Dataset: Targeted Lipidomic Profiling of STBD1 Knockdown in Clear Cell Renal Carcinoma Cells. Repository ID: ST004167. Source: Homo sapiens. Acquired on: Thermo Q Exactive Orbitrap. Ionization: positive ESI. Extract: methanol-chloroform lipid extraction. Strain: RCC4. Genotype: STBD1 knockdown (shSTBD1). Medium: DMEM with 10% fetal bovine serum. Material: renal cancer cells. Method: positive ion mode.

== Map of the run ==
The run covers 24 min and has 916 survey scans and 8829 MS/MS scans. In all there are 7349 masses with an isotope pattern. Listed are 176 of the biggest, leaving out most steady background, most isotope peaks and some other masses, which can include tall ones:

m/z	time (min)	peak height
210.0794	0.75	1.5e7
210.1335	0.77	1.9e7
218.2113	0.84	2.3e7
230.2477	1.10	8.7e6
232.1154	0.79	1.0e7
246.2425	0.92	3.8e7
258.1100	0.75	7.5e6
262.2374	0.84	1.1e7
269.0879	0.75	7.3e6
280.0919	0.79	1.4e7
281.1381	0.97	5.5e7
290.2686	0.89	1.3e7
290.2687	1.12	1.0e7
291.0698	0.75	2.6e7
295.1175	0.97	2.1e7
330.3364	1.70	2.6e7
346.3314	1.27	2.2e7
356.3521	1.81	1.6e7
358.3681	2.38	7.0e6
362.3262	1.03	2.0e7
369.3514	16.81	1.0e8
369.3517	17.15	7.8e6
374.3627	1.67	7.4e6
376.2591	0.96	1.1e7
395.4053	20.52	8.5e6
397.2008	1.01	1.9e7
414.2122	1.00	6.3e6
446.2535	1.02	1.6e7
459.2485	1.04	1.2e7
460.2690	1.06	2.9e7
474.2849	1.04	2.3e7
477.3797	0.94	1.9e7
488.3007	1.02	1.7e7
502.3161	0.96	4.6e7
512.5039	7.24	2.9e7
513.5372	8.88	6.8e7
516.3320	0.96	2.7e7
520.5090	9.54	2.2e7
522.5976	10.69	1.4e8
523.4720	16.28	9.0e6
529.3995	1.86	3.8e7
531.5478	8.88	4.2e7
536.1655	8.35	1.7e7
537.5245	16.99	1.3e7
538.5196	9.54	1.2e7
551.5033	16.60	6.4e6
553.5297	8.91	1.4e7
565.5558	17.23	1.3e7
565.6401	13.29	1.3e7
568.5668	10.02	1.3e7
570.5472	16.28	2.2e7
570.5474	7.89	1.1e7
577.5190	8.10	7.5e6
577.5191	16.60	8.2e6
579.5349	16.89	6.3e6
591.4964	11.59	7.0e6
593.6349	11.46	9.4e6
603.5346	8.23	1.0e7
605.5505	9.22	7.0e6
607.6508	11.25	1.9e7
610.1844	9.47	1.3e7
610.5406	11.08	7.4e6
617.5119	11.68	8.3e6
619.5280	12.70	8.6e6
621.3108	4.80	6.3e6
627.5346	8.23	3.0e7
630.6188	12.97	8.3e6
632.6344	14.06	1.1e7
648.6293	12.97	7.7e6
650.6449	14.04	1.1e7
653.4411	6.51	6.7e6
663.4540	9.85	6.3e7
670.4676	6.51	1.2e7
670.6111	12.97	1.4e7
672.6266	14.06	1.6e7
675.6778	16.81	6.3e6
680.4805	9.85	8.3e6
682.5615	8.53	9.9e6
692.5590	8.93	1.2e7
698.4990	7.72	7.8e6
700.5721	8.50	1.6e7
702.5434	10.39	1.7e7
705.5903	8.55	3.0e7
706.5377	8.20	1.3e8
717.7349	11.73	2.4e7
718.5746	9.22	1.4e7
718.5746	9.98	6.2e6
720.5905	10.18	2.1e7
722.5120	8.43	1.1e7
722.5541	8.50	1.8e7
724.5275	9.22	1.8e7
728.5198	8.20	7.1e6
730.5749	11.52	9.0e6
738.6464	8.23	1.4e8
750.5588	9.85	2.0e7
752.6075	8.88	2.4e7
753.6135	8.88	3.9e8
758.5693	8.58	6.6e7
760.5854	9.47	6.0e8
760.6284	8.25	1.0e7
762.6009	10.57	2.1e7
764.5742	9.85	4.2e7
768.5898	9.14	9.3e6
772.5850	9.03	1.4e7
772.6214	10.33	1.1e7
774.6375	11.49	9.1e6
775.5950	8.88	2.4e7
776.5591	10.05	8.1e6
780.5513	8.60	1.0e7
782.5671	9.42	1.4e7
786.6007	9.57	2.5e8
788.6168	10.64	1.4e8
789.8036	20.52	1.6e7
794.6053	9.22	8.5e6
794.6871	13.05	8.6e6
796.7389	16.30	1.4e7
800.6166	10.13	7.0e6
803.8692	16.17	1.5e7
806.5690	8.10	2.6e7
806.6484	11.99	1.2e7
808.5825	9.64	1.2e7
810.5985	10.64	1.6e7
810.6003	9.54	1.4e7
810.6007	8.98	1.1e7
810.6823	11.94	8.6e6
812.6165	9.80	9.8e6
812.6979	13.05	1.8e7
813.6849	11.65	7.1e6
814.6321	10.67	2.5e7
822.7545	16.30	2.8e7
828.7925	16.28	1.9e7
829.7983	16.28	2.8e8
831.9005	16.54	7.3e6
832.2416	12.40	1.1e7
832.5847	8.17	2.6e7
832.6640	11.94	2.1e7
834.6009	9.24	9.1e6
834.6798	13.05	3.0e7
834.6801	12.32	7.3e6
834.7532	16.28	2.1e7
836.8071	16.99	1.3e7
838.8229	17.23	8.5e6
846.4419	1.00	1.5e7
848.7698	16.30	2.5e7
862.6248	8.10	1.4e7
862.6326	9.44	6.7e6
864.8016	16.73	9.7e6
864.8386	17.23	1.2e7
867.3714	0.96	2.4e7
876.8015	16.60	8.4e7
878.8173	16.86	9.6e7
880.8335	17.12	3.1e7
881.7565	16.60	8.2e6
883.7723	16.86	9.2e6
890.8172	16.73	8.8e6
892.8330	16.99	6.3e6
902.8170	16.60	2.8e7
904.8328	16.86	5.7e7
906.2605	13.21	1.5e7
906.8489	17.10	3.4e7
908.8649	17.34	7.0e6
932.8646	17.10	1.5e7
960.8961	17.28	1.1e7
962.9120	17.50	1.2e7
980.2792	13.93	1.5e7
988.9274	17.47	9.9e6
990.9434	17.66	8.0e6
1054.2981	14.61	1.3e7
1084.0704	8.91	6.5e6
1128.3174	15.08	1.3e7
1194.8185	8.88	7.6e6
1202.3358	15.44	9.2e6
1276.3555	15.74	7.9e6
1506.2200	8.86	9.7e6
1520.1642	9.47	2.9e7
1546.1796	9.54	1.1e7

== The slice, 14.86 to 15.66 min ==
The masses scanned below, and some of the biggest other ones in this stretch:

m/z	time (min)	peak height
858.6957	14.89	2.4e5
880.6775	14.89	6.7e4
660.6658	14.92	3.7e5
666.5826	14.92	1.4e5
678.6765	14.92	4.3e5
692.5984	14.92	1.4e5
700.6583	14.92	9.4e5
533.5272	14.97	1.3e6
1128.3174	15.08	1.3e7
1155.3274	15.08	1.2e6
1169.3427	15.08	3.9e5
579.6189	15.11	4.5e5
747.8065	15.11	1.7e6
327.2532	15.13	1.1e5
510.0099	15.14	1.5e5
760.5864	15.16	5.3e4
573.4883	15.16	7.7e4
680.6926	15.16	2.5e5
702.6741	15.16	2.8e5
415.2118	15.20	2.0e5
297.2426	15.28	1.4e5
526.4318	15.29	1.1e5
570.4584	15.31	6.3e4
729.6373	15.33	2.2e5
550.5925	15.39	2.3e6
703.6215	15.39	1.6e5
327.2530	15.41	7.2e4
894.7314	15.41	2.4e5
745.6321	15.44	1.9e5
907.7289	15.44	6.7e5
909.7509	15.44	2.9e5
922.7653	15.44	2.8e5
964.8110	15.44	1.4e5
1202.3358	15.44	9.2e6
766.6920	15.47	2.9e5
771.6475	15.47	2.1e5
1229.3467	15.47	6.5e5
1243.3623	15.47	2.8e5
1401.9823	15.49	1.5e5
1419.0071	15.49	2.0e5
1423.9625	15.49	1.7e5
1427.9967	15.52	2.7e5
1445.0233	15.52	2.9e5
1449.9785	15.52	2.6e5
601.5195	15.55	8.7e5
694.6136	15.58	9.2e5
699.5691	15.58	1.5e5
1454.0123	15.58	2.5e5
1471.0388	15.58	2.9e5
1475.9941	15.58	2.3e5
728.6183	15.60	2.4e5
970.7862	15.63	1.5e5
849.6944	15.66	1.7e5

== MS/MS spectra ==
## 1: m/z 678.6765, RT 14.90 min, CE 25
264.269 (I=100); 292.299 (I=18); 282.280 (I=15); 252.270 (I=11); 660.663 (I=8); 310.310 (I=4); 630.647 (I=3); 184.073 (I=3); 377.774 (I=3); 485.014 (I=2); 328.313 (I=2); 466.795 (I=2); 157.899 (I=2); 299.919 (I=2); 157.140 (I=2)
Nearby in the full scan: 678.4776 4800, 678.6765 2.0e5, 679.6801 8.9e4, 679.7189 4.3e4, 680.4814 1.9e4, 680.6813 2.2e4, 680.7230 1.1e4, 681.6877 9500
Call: The fragments point to ceramide: Cer 18:1;O2/26:0, C44H87NO3, [M+H]+.
Peak assignments: 282.280 C18H36NO+; 252.270 C17H34N+

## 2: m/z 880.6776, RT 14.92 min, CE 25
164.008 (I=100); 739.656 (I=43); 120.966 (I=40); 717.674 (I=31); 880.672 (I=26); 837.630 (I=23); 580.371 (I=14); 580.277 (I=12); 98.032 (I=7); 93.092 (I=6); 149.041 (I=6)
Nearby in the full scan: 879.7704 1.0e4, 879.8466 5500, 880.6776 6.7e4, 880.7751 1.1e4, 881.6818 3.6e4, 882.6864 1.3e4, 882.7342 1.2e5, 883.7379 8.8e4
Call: Ion formula C49H96NNaO8P+; adduct and structure open. Another ion of the same compound would help confirm this.

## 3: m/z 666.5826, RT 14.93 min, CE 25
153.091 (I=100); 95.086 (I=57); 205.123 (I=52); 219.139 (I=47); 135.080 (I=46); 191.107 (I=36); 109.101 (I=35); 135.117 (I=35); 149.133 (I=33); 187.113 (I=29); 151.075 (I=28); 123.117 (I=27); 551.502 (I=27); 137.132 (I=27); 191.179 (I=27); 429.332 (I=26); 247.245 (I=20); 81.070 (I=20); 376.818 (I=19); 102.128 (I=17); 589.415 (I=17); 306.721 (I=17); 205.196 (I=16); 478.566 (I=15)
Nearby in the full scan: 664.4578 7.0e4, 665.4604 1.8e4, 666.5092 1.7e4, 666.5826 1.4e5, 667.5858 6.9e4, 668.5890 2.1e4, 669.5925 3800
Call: Best ion formula, uncertain: C44H76NO3+. Estimated probability 0.65.
Possible structures for C44H72O3 [M+NH4]+ (probability): 0.14 CCCCCCCCCCCCCCCC(=O)Oc1cc2c(c(C)c1C)OC(C)(CCC=C(C)CCC=C(C)CCC=C(C)C)CC2 (in silico); 0.86 none of these
Peak assignments: 219.139 C14H19O2+; 205.196 C15H25+; 205.123 C13H17O2+; 191.107 C12H15O2+; 187.113 C13H15O+; 153.091 C9H13O2+; 151.075 C9H11O2+; 149.133 C11H17+; 137.132 C10H17+; 135.117 C10H15+; 135.080 C9H11O+; 123.117 C9H15+; 109.101 C8H13+; 95.086 C7H11+; 81.070 C6H9+

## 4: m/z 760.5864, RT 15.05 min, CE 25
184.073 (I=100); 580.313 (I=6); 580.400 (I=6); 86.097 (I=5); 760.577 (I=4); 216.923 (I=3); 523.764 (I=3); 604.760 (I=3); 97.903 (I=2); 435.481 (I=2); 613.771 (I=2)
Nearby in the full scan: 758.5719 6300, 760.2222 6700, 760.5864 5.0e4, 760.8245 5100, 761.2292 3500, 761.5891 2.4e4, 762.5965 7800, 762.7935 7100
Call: Lipid: PC 34:1 (C42H82NO8P, [M+H]+).
Peak assignments: 580.400 C29H59NO8P+ (loss of C13H24); 184.073 C5H15NO4P+; 86.097 C5H12N+

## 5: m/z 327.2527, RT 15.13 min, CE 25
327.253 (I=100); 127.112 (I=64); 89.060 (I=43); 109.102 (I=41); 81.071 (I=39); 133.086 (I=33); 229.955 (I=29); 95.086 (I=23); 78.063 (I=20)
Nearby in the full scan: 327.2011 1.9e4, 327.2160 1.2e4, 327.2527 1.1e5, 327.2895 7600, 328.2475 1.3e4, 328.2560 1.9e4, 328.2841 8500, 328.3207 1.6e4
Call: Ion formula C19H35O4+; adduct and structure open. Estimated probability 1.00.
Peak assignments: 327.253 precursor; 127.112 C8H15O+; 109.102 C8H13+; 95.086 C7H11+; 81.071 C6H9+

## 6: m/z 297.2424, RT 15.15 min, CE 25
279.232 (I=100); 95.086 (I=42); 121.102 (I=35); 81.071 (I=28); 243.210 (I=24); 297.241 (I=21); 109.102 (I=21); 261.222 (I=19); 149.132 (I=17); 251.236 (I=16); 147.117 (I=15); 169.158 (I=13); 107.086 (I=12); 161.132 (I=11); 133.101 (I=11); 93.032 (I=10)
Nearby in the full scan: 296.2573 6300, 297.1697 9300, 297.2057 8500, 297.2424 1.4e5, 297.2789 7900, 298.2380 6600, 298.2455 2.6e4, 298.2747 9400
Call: Ion formula C18H33O3+; adduct and structure open. Estimated probability 1.00.
Peak assignments: 297.241 precursor; 279.232 C18H31O2+ (loss of H2O); 261.222 C18H29O+ (loss of 2 H2O); 161.132 C12H17+; 149.132 C11H17+ (loss of C7H16O3); 147.117 C11H15+; 121.102 C9H13+ (loss of C9H20O3); 109.102 C8H13+ (loss of C10H20O3); 107.086 C8H11+ (loss of C10H22O3); 95.086 C7H11+; 81.071 C6H9+

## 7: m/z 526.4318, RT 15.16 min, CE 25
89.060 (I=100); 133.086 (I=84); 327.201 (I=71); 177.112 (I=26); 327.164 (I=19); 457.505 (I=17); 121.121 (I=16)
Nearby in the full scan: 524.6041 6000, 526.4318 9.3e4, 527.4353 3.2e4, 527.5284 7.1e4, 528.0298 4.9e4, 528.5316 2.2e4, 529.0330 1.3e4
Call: Ion C27H60NO8+, likely [M+NH4]+ of C27H56O8; structure open. Estimated probability 0.97.
Possible structures for C27H56O8 [M+NH4]+ (probability): 0.19 CCCCCCCCCCCCCOCCOCCOCCOCCOCCOCCOCCO; 0.10 CCCCCCCCCCCC(C)OCCOCCOCCOCCOCCOCCOCCO (in silico); 0.71 none of these

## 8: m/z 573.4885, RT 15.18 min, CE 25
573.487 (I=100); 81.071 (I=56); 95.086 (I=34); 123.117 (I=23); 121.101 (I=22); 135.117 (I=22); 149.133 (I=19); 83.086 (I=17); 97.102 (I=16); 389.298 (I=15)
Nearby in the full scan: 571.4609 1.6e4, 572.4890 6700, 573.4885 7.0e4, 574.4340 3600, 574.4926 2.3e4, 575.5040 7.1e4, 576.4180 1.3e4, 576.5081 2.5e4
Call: Formula only (level 4): ion C37H65O4+; adduct uncertain.
Peak assignments: 573.487 precursor; 149.133 C11H17+; 135.117 C10H15+; 123.117 C9H15+; 121.101 C9H13+; 97.102 C7H13+; 95.086 C7H11+; 83.086 C6H11+; 81.071 C6H9+

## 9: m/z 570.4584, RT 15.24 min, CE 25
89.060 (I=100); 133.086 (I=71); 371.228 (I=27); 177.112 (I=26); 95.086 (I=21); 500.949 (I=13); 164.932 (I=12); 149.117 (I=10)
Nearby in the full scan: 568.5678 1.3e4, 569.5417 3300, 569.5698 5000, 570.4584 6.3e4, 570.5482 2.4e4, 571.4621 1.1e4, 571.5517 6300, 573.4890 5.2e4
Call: Ion C29H64NO9+, likely [M+NH4]+ of C29H60O9; structure open. Estimated probability 0.93.
Possible structures for C29H60O9 [M+NH4]+ (probability): 0.26 CCCCCCCCCCCC(C)OCCOCCOCCOCCOCCOCCOCCOCCO; 0.14 CCCCCCCCCCCCCOCCOCCOCCOCCOCCOCCOCCOCCO; 0.04 CCCCCCCCCCC(CC)OCCOCCOCCOCCOCCOCCOCCOCCO (in silico); 0.03 CCCCCCC(CCCCCC)OCCOCCOCCOCCOCCOCCOCCOCCO (in silico); 0.53 none of these
Peak assignments: 177.112 C8H17O4+; 149.117 C7H17O3+; 133.086 C6H13O3+; 95.086 C7H11+; 89.060 C4H9O2+

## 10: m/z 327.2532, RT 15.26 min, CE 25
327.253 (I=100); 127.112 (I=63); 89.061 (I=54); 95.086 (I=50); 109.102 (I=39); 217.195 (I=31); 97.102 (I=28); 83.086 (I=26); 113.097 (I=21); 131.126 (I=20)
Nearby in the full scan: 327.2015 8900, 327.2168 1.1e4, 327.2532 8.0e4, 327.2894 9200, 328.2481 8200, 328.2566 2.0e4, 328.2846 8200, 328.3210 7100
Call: Ion formula C19H35O4+; adduct and structure open. Estimated probability 1.00.
Peak assignments: 327.253 precursor; 217.195 C16H25+; 127.112 C8H15O+; 113.097 C7H13O+; 109.102 C8H13+; 97.102 C7H13+; 95.086 C7H11+; 83.086 C6H11+

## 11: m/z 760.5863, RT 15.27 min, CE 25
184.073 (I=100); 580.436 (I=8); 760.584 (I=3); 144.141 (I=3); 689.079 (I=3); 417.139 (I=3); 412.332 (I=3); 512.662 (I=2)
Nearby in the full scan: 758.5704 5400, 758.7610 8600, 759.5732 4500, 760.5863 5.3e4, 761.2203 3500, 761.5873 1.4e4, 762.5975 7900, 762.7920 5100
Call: Fragments are those of a phosphatidylcholine. Mass fits PC 34:1, C42H82NO8P, as [M+H]+. Sum composition; the individual chains are not resolved.
Peak assignments: 760.584 precursor; 580.436 C30H63NO7P+ (loss of C12H20O); 184.073 C5H15NO4P+

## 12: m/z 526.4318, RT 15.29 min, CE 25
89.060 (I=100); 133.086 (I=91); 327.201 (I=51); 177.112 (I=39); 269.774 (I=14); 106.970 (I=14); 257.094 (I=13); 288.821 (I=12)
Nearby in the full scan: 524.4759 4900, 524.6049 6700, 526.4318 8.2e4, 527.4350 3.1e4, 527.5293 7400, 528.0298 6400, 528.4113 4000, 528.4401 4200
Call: Ion C27H60NO8+, likely [M+NH4]+ of C27H56O8; structure open. Estimated probability 0.96.
Possible structures for C27H56O8 [M+NH4]+ (probability): 0.19 CCCCCCCCCCCCCOCCOCCOCCOCCOCCOCCOCCO; 0.10 CCCCCCCCCCCC(C)OCCOCCOCCOCCOCCOCCOCCO (in silico); 0.71 none of these

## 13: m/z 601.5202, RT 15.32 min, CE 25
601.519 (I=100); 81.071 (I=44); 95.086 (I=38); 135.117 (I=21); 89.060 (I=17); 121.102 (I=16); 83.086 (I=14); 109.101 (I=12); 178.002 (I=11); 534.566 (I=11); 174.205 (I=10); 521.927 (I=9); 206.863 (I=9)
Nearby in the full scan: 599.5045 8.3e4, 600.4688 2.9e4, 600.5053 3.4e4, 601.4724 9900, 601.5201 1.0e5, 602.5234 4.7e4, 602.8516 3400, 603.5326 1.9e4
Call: Best ion formula, uncertain: C39H69O4+.
Peak assignments: 601.519 precursor; 135.117 C10H15+; 121.102 C9H13+; 109.101 C8H13+; 95.086 C7H11+; 83.086 C6H11+; 81.071 C6H9+

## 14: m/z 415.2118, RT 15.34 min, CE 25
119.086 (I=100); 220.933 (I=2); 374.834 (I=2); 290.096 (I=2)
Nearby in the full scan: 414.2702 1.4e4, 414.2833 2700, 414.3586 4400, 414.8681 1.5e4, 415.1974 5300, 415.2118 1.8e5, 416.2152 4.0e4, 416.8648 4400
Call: Ion formula C24H31O6+; adduct and structure open. Estimated probability 0.92.
Peak assignments: 119.086 C9H11+

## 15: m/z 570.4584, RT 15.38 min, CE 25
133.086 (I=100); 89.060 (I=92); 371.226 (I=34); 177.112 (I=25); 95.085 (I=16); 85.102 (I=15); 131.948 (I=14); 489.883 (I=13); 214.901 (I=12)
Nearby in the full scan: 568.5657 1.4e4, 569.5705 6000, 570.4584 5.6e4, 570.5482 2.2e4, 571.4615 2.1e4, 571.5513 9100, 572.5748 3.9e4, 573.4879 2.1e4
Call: Ion C29H64NO9+, likely [M+NH4]+ of C29H60O9; structure open. Estimated probability 0.93.
Possible structures for C29H60O9 [M+NH4]+ (probability): 0.26 CCCCCCCCCCCC(C)OCCOCCOCCOCCOCCOCCOCCOCCO; 0.14 CCCCCCCCCCCCCOCCOCCOCCOCCOCCOCCOCCOCCO; 0.04 CCCCCCCCCCC(CC)OCCOCCOCCOCCOCCOCCOCCOCCO (in silico); 0.03 CCCCCCC(CCCCCC)OCCOCCOCCOCCOCCOCCOCCOCCO (in silico); 0.53 none of these
Peak assignments: 133.086 C6H13O3+; 95.085 C7H11+; 89.060 C4H9O2+; 85.102 C6H13+

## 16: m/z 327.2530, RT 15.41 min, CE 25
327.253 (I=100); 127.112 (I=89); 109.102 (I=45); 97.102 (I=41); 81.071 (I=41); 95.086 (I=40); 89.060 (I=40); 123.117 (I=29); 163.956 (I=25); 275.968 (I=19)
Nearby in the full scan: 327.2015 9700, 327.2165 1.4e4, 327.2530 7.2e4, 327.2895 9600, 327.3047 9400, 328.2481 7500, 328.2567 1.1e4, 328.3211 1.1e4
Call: Ion formula C19H35O4+; adduct and structure open. Estimated probability 1.00.
Peak assignments: 327.253 precursor; 127.112 C8H15O+; 123.117 C9H15+; 109.102 C8H13+; 97.102 C7H13+; 95.086 C7H11+; 81.071 C6H9+

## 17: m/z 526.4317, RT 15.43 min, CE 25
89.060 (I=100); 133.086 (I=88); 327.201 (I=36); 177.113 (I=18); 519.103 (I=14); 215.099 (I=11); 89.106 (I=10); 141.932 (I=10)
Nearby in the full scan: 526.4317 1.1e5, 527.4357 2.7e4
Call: Ion C27H60NO8+, likely [M+NH4]+ of C27H56O8; structure open. Estimated probability 0.97.
Possible structures for C27H56O8 [M+NH4]+ (probability): 0.19 CCCCCCCCCCCCCOCCOCCOCCOCCOCCOCCOCCO; 0.10 CCCCCCCCCCCC(C)OCCOCCOCCOCCOCCOCCOCCO (in silico); 0.71 none of these

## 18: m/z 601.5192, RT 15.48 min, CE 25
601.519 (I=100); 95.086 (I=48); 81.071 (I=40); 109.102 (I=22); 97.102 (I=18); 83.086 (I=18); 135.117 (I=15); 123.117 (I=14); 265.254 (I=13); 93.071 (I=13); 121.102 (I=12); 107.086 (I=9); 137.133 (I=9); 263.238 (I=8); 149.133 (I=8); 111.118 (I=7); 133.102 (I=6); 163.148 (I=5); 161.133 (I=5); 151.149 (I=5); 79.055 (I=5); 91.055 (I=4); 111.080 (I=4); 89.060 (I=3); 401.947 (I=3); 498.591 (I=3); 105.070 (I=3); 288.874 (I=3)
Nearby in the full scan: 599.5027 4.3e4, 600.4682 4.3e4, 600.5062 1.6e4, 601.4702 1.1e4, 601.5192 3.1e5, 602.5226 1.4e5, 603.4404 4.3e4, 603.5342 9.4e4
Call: Ion formula C39H69O4+; adduct and structure open. Estimated probability 1.00.
Peak assignments: 601.519 precursor; 265.254 C18H33O+; 263.238 C18H31O+; 163.148 C12H19+; 161.133 C12H17+; 151.149 C11H19+; 149.133 C11H17+; 137.133 C10H17+; 135.117 C10H15+; 133.102 C10H13+; 123.117 C9H15+; 121.102 C9H13+; 111.118 C8H15+; 111.080 C7H11O+; 109.102 C8H13+; 107.086 C8H11+; 105.070 C8H9+; 97.102 C7H13+; 95.086 C7H11+; 93.071 C7H9+; 91.055 C7H7+; 83.086 C6H11+; 81.071 C6H9+; 79.055 C6H7+

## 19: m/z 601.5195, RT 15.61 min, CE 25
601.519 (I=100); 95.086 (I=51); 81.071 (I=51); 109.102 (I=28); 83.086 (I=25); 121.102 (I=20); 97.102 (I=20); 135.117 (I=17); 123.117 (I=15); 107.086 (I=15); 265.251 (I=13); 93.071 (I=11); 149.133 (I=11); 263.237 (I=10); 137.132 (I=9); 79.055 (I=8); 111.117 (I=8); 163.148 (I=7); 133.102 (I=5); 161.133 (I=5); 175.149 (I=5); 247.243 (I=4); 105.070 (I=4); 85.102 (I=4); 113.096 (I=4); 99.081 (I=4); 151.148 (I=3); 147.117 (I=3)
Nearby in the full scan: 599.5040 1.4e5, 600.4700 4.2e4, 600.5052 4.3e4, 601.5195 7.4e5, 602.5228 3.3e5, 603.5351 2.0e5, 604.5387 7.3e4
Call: Ion formula C39H69O4+; adduct and structure open. Estimated probability 1.00.
Peak assignments: 601.519 precursor; 263.237 C18H31O+; 247.243 C18H31+; 175.149 C13H19+; 163.148 C12H19+; 161.133 C12H17+; 151.148 C11H19+; 149.133 C11H17+; 147.117 C11H15+; 137.132 C10H17+; 135.117 C10H15+; 133.102 C10H13+; 123.117 C9H15+; 121.102 C9H13+; 113.096 C7H13O+; 111.117 C8H15+; 109.102 C8H13+; 107.086 C8H11+; 105.070 C8H9+; 99.081 C6H11O+; 97.102 C7H13+; 95.086 C7H11+; 93.071 C7H9+; 85.102 C6H13+; 83.086 C6H11+; 81.071 C6H9+; 79.055 C6H7+

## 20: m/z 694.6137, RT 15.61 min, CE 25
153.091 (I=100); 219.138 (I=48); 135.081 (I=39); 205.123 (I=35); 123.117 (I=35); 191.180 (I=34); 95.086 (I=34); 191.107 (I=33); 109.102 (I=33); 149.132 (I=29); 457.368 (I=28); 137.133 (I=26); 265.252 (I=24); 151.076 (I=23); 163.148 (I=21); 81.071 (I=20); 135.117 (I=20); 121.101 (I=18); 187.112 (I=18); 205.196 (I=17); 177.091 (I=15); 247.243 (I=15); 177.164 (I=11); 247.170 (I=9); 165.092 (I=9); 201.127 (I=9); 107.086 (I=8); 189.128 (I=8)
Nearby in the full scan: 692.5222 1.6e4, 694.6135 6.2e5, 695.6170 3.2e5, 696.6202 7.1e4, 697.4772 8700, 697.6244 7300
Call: Ion C46H80NO3+, likely [M+NH4]+ of C46H76O3; structure open. Estimated probability 0.92.
Possible structures for C46H76O3 [M+NH4]+ (probability): 0.11 CCCCCCCCCCCCCCCCCC(=O)Oc1cc2c(c(C)c1C)OC(C)(CCC=C(C)CCC=C(C)CCC=C(C)C)CC2 (in silico); 0.89 none of these
Peak assignments: 247.243 C18H31+; 247.170 C16H23O2+; 219.138 C14H19O2+; 205.196 C15H25+; 205.123 C13H17O2+; 191.180 C14H23+; 189.128 C13H17O+; 187.112 C13H15O+; 177.164 C13H21+; 177.091 C11H13O2+; 165.092 C10H13O2+; 163.148 C12H19+; 153.091 C9H13O2+; 151.076 C9H11O2+; 149.132 C11H17+; 137.133 C10H17+; 135.117 C10H15+; 135.081 C9H11O+; 123.117 C9H15+; 121.101 C9H13+; 109.102 C8H13+; 107.086 C8H11+; 95.086 C7H11+; 81.071 C6H9+

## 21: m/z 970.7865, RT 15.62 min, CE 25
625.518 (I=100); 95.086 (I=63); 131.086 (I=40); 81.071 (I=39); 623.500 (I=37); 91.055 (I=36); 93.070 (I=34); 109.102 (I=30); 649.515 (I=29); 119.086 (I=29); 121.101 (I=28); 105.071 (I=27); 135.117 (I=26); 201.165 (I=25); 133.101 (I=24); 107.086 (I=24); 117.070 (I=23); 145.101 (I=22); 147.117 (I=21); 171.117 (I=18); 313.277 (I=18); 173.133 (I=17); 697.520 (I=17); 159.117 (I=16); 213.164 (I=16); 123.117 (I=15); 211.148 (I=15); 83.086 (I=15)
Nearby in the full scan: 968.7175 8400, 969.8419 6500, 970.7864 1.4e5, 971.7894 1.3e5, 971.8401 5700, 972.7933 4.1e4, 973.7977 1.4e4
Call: Ion formula C63H104NO6+; adduct and structure open. Estimated probability 1.00.
Peak assignments: 211.148 C16H19+; 201.165 C15H21+; 173.133 C13H17+; 171.117 C13H15+; 159.117 C12H15+; 147.117 C11H15+; 145.101 C11H13+; 135.117 C10H15+; 133.101 C10H13+; 131.086 C10H11+; 123.117 C9H15+; 121.101 C9H13+; 119.086 C9H11+; 117.070 C9H9+; 109.102 C8H13+; 107.086 C8H11+; 105.071 C8H9+; 95.086 C7H11+; 93.070 C7H9+; 91.055 C7H7+; 83.086 C6H11+; 81.071 C6H9+

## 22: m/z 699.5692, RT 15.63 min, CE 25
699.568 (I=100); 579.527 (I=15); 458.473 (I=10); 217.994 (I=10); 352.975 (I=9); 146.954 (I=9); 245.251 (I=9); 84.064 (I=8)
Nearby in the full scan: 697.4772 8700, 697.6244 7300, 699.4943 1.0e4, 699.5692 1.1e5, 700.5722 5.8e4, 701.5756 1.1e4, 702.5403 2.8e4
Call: Elutes with scan 20, and the two masses fit one molecule, C46H76O3, as [M+NH4]+ there and [M+Na]+ here. That would make the ion C46H76NaO3+.

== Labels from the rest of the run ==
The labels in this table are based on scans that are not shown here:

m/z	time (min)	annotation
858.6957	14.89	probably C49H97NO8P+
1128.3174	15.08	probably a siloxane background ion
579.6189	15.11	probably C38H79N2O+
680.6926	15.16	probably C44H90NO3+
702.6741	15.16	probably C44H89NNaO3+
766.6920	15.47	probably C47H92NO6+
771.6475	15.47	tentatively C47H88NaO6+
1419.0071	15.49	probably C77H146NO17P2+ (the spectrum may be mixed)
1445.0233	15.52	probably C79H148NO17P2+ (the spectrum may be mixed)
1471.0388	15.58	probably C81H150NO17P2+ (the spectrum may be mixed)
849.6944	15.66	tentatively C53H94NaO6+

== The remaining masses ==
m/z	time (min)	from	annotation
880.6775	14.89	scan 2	probably C49H96NNaO8P+
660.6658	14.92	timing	probably [M+H-H2O]+ of the molecule that gives 678.6765 (Cer 18:1;O2/26:0)
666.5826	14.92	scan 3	tentatively C44H76NO3+
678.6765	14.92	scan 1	Cer 18:1;O2/26:0, C44H87NO3 [M+H]+
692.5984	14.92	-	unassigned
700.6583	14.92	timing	probably [M+Na]+ of the molecule that gives 678.6765 (Cer 18:1;O2/26:0)
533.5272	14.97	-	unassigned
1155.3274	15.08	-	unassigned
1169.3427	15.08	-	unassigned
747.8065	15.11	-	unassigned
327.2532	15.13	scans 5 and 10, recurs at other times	C19H35O4+ (perhaps background, or a peak's tail)
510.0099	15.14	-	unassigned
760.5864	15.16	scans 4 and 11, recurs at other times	PC 34:1, C42H82NO8P [M+H]+ (perhaps background, or a peak's tail)
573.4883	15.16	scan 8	C37H65O4+
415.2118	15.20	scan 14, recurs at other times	C24H31O6+ (perhaps background, or a peak's tail)
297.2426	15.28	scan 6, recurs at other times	C18H33O3+ (perhaps background, or a peak's tail)
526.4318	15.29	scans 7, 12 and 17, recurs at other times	probably C27H56O8 [M+NH4]+ (perhaps background, or a peak's tail)
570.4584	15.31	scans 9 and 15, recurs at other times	probably C29H60O9 [M+NH4]+ (perhaps background, or a peak's tail)
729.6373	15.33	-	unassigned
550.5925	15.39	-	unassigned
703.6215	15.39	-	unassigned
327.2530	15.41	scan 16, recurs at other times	C19H35O4+ (perhaps background, or a peak's tail)
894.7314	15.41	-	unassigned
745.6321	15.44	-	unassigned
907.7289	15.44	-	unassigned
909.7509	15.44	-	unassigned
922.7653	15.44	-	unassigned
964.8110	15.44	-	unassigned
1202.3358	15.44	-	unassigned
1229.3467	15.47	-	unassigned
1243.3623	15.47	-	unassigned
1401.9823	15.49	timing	probably [M+H]+ of the molecule that gives 1419.0071 (C77H142O17P2)
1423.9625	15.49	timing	probably [M+Na]+ of the molecule that gives 1419.0071 (C77H142O17P2)
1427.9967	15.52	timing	probably [M+H]+ of the molecule that gives 1445.0233 (C79H144O17P2)
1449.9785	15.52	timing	probably [M+Na]+ of the molecule that gives 1445.0233 (C79H144O17P2)
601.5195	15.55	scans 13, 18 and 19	tentatively C39H69O4+
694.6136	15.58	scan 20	probably C46H76O3 [M+NH4]+
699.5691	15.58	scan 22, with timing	probably [M+Na]+ of the molecule that gives 694.6136 (C46H76O3)
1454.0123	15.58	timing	probably [M+H]+ of the molecule that gives 1471.0388 (C81H146O17P2)
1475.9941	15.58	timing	probably [M+Na]+ of the molecule that gives 1471.0388 (C81H146O17P2)
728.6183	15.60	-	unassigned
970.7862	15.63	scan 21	C63H104NO6+

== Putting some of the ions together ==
- At 14.92 min, 3 masses probably come from one molecule, Cer 18:1;O2/26:0 (C44H87NO3): 678.6765 [M+H]+, 700.6583 [M+Na]+ and 660.6658 [M+H-H2O]+.
- At 15.49 min, 3 masses probably come from one molecule, C77H142O17P2: 1419.0071 [M+NH4]+, 1401.9823 [M+H]+ and 1423.9625 [M+Na]+.
- At 15.52 min, 3 masses probably come from one molecule, C79H144O17P2: 1445.0233 [M+NH4]+, 1427.9967 [M+H]+ and 1449.9785 [M+Na]+.
- At 15.58 min, 2 masses probably come from one molecule, C46H76O3: 694.6136 [M+NH4]+ and 699.5691 [M+Na]+.
- At 15.58 min, 3 masses probably come from one molecule, C81H146O17P2: 1471.0388 [M+NH4]+, 1454.0123 [M+H]+ and 1475.9941 [M+Na]+.